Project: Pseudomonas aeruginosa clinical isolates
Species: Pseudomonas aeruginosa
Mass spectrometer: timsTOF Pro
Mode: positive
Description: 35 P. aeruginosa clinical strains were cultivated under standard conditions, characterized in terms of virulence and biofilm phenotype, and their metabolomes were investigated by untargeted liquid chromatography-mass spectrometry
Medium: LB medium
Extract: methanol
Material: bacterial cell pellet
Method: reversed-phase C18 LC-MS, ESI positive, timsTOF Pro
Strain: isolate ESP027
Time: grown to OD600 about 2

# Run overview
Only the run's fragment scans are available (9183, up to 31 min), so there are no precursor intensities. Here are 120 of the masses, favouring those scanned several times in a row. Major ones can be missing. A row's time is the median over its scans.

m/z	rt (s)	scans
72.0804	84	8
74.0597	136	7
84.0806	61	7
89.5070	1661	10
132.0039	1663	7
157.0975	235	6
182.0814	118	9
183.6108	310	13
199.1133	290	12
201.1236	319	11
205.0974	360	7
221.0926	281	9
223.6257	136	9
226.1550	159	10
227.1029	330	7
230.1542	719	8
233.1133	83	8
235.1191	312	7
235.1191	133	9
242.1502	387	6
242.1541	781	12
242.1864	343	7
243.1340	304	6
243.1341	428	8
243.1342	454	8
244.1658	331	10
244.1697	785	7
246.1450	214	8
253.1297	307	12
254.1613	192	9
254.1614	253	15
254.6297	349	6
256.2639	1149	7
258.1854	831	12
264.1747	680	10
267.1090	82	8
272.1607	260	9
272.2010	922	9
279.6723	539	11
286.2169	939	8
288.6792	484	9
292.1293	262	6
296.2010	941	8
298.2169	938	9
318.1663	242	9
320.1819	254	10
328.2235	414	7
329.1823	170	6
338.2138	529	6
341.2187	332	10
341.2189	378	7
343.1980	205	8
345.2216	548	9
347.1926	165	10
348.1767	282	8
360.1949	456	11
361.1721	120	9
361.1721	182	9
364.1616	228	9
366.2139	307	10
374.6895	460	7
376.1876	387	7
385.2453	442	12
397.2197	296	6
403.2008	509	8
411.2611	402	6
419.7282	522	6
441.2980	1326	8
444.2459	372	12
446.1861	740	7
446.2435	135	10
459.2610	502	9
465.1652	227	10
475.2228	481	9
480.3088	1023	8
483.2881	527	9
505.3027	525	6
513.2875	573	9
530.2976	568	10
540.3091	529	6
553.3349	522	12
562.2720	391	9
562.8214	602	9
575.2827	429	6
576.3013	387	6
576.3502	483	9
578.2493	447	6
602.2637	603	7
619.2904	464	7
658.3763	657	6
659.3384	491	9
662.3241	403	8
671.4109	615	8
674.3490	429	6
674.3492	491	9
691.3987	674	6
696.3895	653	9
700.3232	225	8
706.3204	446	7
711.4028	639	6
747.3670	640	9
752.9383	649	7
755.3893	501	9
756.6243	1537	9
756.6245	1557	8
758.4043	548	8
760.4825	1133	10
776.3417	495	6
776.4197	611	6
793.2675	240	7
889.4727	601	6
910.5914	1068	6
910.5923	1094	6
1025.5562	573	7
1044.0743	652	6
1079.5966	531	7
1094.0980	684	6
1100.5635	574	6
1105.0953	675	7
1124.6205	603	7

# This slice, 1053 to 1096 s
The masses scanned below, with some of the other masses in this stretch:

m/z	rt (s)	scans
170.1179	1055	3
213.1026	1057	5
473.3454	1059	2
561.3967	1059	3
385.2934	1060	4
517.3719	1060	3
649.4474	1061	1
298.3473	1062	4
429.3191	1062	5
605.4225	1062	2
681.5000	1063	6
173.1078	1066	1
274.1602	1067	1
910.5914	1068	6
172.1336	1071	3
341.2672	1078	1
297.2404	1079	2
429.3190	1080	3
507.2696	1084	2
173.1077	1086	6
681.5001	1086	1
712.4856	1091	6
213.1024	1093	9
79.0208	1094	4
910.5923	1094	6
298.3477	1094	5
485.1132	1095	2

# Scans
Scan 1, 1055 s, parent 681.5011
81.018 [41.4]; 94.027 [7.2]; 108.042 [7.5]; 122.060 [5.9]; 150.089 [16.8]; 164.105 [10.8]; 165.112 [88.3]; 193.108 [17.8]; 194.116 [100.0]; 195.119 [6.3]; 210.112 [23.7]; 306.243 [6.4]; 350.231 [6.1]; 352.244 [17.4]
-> Ion formula probably C36H70N2NaO8+. This ion alone may not settle the call. (p = 0.71).
Annotated peaks: m/z 350.231 C18H33NNaO4+; m/z 306.243 C19H32NO2+; m/z 194.116 C9H17NNaO2+; m/z 193.108 C8H17O5+; m/z 165.112 C7H17O4+; m/z 164.105 C8H15NNaO+; m/z 150.089 C7H13NNaO+; m/z 122.060 C7H8NO+; m/z 108.042 C4H7NNaO+

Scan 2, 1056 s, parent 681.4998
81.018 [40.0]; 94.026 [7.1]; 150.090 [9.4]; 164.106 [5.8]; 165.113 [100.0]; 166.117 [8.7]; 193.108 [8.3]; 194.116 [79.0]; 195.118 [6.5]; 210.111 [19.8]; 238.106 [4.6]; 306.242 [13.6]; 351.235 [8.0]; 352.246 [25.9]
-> Ion formula probably C36H70N2NaO8+. This ion alone may not settle the call. (p = 0.67).
Annotated peaks: m/z 352.246 C18H35NNaO4+; m/z 306.242 C17H33NNaO2+; m/z 238.106 C10H17NNaO4+; m/z 210.111 C9H17NNaO3+; m/z 194.116 C9H17NNaO2+; m/z 193.108 C8H17O5+; m/z 165.113 C7H17O4+; m/z 164.106 C8H15NNaO+; m/z 150.090 C7H13NNaO+; m/z 94.026 C3H5NNaO+

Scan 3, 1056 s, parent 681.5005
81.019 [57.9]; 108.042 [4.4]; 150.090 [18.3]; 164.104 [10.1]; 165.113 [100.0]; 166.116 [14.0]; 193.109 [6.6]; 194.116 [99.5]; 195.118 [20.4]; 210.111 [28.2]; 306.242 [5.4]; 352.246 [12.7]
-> Ion formula probably C36H70N2NaO8+. This ion alone may not settle the call. (p = 0.72).
Annotated peaks: m/z 352.246 C18H35NNaO4+; m/z 306.242 C19H32NO2+; m/z 210.111 C9H17NNaO3+; m/z 194.116 C9H17NNaO2+; m/z 165.113 C7H17O4+; m/z 164.104 C8H15NNaO+; m/z 108.042 C4H7NNaO+

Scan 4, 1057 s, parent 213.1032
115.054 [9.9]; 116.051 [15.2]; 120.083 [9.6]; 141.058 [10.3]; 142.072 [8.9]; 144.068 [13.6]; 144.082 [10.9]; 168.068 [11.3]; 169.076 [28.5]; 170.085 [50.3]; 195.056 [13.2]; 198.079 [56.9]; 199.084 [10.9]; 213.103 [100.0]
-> Likely Harmine, COc1ccc2c(c1)[nH]c1c(C)nccc12 (C13H12N2O, [M+H]+). (p = 0.82). Likely class: Harmala alkaloids. A better scan would help confirm this.
Structure candidates for C13H12N2O [M+H]+, most likely first: Harmine, COc1ccc2c(c1)[nH]c1c(C)nccc12, p=82%; other, p=18%
Annotated peaks: m/z 213.103 C13H13N2O+ (precursor); m/z 198.079 C12H10N2O+•; m/z 170.085 C11H10N2+•; m/z 169.076 C11H9N2+ (loss of C2H4O); m/z 168.068 C11H8N2+•; m/z 144.068 C9H8N2+•; m/z 141.058 C10H7N+•; m/z 115.054 C9H7+ (loss of C4H6N2O)

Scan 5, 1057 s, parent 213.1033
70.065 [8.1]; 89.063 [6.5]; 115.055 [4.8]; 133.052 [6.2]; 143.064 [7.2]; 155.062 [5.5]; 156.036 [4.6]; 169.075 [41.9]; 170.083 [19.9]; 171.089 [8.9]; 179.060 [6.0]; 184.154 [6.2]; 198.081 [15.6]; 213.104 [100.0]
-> The ion is C13H13N2O+. A better scan would help confirm this.

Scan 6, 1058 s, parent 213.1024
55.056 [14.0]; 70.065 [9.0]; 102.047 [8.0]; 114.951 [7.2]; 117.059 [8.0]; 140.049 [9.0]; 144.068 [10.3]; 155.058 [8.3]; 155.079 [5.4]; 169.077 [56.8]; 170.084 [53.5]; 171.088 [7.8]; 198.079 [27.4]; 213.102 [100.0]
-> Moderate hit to Harmine, COc1ccc2c(c1)[nH]c1c(C)nccc12; C13H12N2O as [M+H]+. The formula is firmer than the structure.
Annotated peaks: m/z 213.102 C13H13N2O+ (precursor); m/z 198.079 C12H10N2O+•; m/z 170.084 C11H10N2+•; m/z 169.077 C11H9N2+ (loss of C2H4O); m/z 144.068 C9H8N2+•

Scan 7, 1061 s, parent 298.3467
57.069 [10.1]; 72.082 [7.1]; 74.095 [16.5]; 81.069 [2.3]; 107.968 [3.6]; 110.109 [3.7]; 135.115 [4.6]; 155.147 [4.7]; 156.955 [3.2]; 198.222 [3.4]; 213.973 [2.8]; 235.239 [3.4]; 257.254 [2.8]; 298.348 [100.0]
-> The ion is C20H44N+.

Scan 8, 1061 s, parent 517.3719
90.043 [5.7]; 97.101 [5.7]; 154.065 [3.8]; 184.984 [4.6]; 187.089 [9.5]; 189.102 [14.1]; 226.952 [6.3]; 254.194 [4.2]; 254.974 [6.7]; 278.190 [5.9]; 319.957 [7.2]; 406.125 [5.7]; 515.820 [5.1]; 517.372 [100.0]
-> Ion formula probably C28H53O8+. A better scan would help confirm this.

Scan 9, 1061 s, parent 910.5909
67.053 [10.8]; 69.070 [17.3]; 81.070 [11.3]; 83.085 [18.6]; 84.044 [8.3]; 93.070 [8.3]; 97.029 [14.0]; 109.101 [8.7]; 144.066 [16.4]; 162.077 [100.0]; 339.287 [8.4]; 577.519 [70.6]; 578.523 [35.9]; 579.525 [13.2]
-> Low-mass fragments fit 162.077 C6H12NO4+, 144.066 C6H10NO3+, 109.101 C8H13+, 97.029 C5H5O2+, 93.070 C7H9+, 84.044 C4H6NO+, 83.085 C6H11+, 81.070 C6H9+, 69.070 C5H9+.

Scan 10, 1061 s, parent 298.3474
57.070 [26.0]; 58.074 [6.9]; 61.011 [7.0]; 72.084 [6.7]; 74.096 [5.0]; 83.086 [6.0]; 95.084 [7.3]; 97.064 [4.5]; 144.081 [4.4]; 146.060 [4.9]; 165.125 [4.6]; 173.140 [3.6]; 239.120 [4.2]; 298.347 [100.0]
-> The ion is C20H44N+.

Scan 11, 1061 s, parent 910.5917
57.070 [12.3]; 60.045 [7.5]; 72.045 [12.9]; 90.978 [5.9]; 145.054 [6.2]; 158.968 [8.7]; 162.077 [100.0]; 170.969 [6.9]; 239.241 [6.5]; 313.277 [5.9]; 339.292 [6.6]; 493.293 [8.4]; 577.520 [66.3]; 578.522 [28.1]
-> Low-mass fragments fit 72.045 C3H6NO+, 60.045 C2H6NO+, 57.070 C4H9+.

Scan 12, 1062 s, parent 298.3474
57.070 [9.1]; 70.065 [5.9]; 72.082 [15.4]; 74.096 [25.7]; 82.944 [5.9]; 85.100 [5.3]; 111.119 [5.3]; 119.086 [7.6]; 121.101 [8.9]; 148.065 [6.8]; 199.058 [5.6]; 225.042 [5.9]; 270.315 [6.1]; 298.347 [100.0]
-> The ion is C20H44N+.

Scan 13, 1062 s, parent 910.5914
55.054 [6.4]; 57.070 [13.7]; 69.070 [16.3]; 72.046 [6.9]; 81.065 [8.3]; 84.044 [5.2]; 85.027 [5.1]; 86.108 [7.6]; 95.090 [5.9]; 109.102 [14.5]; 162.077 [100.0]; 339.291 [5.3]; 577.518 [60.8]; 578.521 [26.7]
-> Low-mass fragments fit 84.044 C4H6NO+, 69.070 C5H9+, 57.070 C4H9+, 55.054 C4H7+.

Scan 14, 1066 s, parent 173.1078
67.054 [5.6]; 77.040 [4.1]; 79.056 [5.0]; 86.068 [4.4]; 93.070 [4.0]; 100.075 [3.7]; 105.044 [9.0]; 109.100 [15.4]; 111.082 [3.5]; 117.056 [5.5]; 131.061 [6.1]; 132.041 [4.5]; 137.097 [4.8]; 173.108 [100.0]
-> The ion is C11H13N2+. A better scan would help confirm this.

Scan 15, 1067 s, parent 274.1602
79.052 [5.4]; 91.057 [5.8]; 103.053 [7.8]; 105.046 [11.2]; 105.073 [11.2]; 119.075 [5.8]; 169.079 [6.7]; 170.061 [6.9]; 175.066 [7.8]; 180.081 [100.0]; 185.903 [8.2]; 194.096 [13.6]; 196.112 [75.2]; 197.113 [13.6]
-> Neutral losses: C6H6 to 196.112. Ranked ion formulas (unconfirmed): C20H20N+, score 0.65. The first would be C20H19N as [M+H]+. Under C20H20N+: fragments: 196.112 C14H14N+, 194.096 C14H12N+, 180.081 C13H10N+.

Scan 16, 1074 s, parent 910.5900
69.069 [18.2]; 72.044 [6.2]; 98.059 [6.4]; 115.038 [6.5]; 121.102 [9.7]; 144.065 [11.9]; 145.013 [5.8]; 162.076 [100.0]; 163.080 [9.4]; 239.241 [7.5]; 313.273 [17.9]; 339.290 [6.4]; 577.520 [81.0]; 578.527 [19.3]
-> Low-mass fragments fit 121.102 C9H13+, 69.069 C5H9+.

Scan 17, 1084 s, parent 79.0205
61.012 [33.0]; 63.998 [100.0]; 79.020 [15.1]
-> The ion is C2H7OS+. (p = 0.91).
Structure candidates for C2H6OS [M+H]+, most likely first: Dimethyl sulfoxide, C[S+](C)[O-], p=9%; 2-Mercaptoethanol, OCCS, p=7%; methylsulfanyloxymethane, COSC, p=4%; C=S(C)O, p=4%; 1-sulfanylethanol, CC(O)S, p=4%; other, p=72%

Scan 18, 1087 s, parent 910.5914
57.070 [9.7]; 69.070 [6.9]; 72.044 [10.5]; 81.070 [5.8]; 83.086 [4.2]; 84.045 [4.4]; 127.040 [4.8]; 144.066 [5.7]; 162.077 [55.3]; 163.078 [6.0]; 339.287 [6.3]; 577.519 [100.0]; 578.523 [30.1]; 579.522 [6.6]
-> Low-mass fragments fit 144.066 C6H10NO3+, 81.070 C6H9+, 72.044 C3H6NO+, 69.070 C5H9+, 57.070 C4H9+.

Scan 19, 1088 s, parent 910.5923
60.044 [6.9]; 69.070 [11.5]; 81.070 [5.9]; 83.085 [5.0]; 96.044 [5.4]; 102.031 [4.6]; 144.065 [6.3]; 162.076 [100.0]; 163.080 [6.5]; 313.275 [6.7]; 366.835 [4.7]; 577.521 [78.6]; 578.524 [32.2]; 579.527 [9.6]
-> Low-mass fragments fit 162.076 C6H12NO4+, 144.065 C6H10NO3+, 83.085 C6H11+, 81.070 C6H9+, 69.070 C5H9+, 60.044 C2H6NO+.

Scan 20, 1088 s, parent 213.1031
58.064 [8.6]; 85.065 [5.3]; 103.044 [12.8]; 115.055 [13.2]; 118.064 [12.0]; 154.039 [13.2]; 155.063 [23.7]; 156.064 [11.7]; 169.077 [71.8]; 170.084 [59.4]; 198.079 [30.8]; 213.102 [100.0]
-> Likely Harmine, COc1ccc2c(c1)[nH]c1c(C)nccc12 (C13H12N2O, [M+H]+). (p = 0.84). Likely class: Harmala alkaloids.
Structure candidates for C13H12N2O [M+H]+, most likely first: Harmine, COc1ccc2c(c1)[nH]c1c(C)nccc12, p=84%; other, p=16%
Annotated peaks: m/z 213.102 C13H13N2O+ (precursor); m/z 198.079 C12H10N2O+•; m/z 170.084 C11H10N2+•; m/z 169.077 C11H9N2+ (loss of C2H4O); m/z 85.065 C5H9O+; m/z 58.064 C3H8N+

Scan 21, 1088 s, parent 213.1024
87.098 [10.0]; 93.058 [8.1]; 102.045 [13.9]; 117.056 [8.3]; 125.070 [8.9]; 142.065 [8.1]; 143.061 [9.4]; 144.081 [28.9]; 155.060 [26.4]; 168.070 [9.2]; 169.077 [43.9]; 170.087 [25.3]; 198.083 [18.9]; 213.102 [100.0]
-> Tentatively Harmine, COc1ccc2c(c1)[nH]c1c(C)nccc12 or a related isomer (C13H12N2O, [M+H]+). (p = 0.60).
Structure candidates for C13H12N2O [M+H]+, most likely first: Harmine, COc1ccc2c(c1)[nH]c1c(C)nccc12, p=39%; 6-Methoxyharman, COc1ccc2[nH]c3c(C)nccc3c2c1, p=17%; 7-methoxy-1-methyl-2H-pyrido[3,4-b]indole, COc1ccc2c3cc[nH]c(C)c-3nc2c1, p=5%; 7-methoxy-1-methyl-5H-pyrido[4,3-b]indole, COc1ccc2c(c1)[nH]c1ccnc(C)c12, p=4%; other, p=35%
Annotated peaks: m/z 213.102 C13H13N2O+ (precursor); m/z 169.077 C11H9N2+ (loss of C2H4O); m/z 155.060 C10H7N2+ (loss of C3H6O); m/z 144.081 C10H10N+ (loss of C3H3NO); m/z 143.061 C9H7N2+ (loss of C4H6O); m/z 142.065 C10H8N+ (loss of C3H5NO); m/z 93.058 C6H7N+•

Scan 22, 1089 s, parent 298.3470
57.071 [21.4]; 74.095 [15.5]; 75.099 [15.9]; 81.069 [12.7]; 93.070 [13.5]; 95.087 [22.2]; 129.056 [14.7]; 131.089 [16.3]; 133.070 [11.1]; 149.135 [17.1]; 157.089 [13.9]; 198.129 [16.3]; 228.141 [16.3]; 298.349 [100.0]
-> Ion formula probably C20H44N+.

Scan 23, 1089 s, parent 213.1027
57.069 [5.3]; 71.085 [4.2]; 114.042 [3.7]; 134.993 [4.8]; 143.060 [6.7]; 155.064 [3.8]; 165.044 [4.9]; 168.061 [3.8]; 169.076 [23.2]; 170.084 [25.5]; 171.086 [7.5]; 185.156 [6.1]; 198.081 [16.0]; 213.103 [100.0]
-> The ion is C13H13N2O+. A better scan would help confirm this.

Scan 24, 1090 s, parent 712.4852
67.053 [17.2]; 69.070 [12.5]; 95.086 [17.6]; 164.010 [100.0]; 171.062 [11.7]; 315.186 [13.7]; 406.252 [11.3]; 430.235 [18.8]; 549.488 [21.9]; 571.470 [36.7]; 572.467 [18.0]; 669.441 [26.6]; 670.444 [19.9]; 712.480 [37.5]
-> Low-mass fragments fit 95.086 C7H11+, 69.070 C5H9+.

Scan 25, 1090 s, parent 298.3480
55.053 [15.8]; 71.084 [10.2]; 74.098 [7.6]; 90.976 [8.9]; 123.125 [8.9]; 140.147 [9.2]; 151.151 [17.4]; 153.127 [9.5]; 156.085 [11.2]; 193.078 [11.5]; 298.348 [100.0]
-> The ion is C20H44N+. A better scan would help confirm this.

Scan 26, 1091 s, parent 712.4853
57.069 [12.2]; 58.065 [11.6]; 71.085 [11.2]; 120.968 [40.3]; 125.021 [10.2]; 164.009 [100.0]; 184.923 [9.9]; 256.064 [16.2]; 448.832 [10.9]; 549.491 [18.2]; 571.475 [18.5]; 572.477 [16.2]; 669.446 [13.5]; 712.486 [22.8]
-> Low-mass fragments fit 58.065 C3H8N+, 57.069 C4H9+.

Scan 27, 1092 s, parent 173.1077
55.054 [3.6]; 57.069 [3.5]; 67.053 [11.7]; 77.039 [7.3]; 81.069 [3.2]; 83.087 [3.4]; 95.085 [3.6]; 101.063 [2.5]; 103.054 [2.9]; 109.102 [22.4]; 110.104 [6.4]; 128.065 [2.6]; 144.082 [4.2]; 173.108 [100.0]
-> The ion is C11H13N2+. A better scan would help confirm this.

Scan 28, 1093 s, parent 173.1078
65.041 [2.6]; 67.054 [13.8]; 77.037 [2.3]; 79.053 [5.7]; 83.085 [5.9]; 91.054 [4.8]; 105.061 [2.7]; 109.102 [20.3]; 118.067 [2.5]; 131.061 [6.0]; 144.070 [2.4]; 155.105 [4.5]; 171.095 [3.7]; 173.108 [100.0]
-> Ion formula probably C11H13N2+.

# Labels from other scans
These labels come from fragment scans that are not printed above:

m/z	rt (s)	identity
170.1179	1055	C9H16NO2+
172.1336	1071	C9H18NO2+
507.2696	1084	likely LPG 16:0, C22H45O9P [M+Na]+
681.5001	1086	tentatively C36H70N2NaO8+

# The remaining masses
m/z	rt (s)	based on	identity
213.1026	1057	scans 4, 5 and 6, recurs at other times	likely Harmine, C13H12N2O [M+H]+ (perhaps background, or a peak's tail)
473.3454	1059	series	likely a PEG-type polymer or detergent, one of a series 44.026 Da apart in neutral mass
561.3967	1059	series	likely a PEG-type polymer or detergent, one of a series 44.026 Da apart in neutral mass
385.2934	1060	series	likely a PEG-type polymer or detergent, one of a series 44.026 Da apart in neutral mass
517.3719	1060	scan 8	tentatively C28H53O8+, in a PEG-type series, so probably a contaminant
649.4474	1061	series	likely a PEG-type polymer or detergent, one of a series 44.026 Da apart in neutral mass
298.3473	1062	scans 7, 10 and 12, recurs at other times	probably C20H44N+ (perhaps background, or a peak's tail)
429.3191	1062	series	likely a PEG-type polymer or detergent, one of a series 44.026 Da apart in neutral mass
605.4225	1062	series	likely a PEG-type polymer or detergent, one of a series 44.026 Da apart in neutral mass
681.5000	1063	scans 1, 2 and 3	tentatively C36H70N2NaO8+
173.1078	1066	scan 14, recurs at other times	probably C11H13N2+ (perhaps background, or a peak's tail)
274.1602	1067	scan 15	unlabelled
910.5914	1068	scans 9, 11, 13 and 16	unlabelled
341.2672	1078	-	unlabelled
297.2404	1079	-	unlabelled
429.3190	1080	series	likely a PEG-type polymer or detergent, one of a series 44.026 Da apart in neutral mass
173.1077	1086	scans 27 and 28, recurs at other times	probably C11H13N2+ (perhaps background, or a peak's tail)
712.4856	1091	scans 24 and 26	unlabelled
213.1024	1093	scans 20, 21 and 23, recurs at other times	likely Harmine, C13H12N2O [M+H]+ (perhaps background, or a peak's tail)
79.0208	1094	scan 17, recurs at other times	C2H7OS+ (perhaps background, or a peak's tail)
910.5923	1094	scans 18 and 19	unlabelled
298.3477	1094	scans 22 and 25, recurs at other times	tentatively C20H44N+ (perhaps background, or a peak's tail)
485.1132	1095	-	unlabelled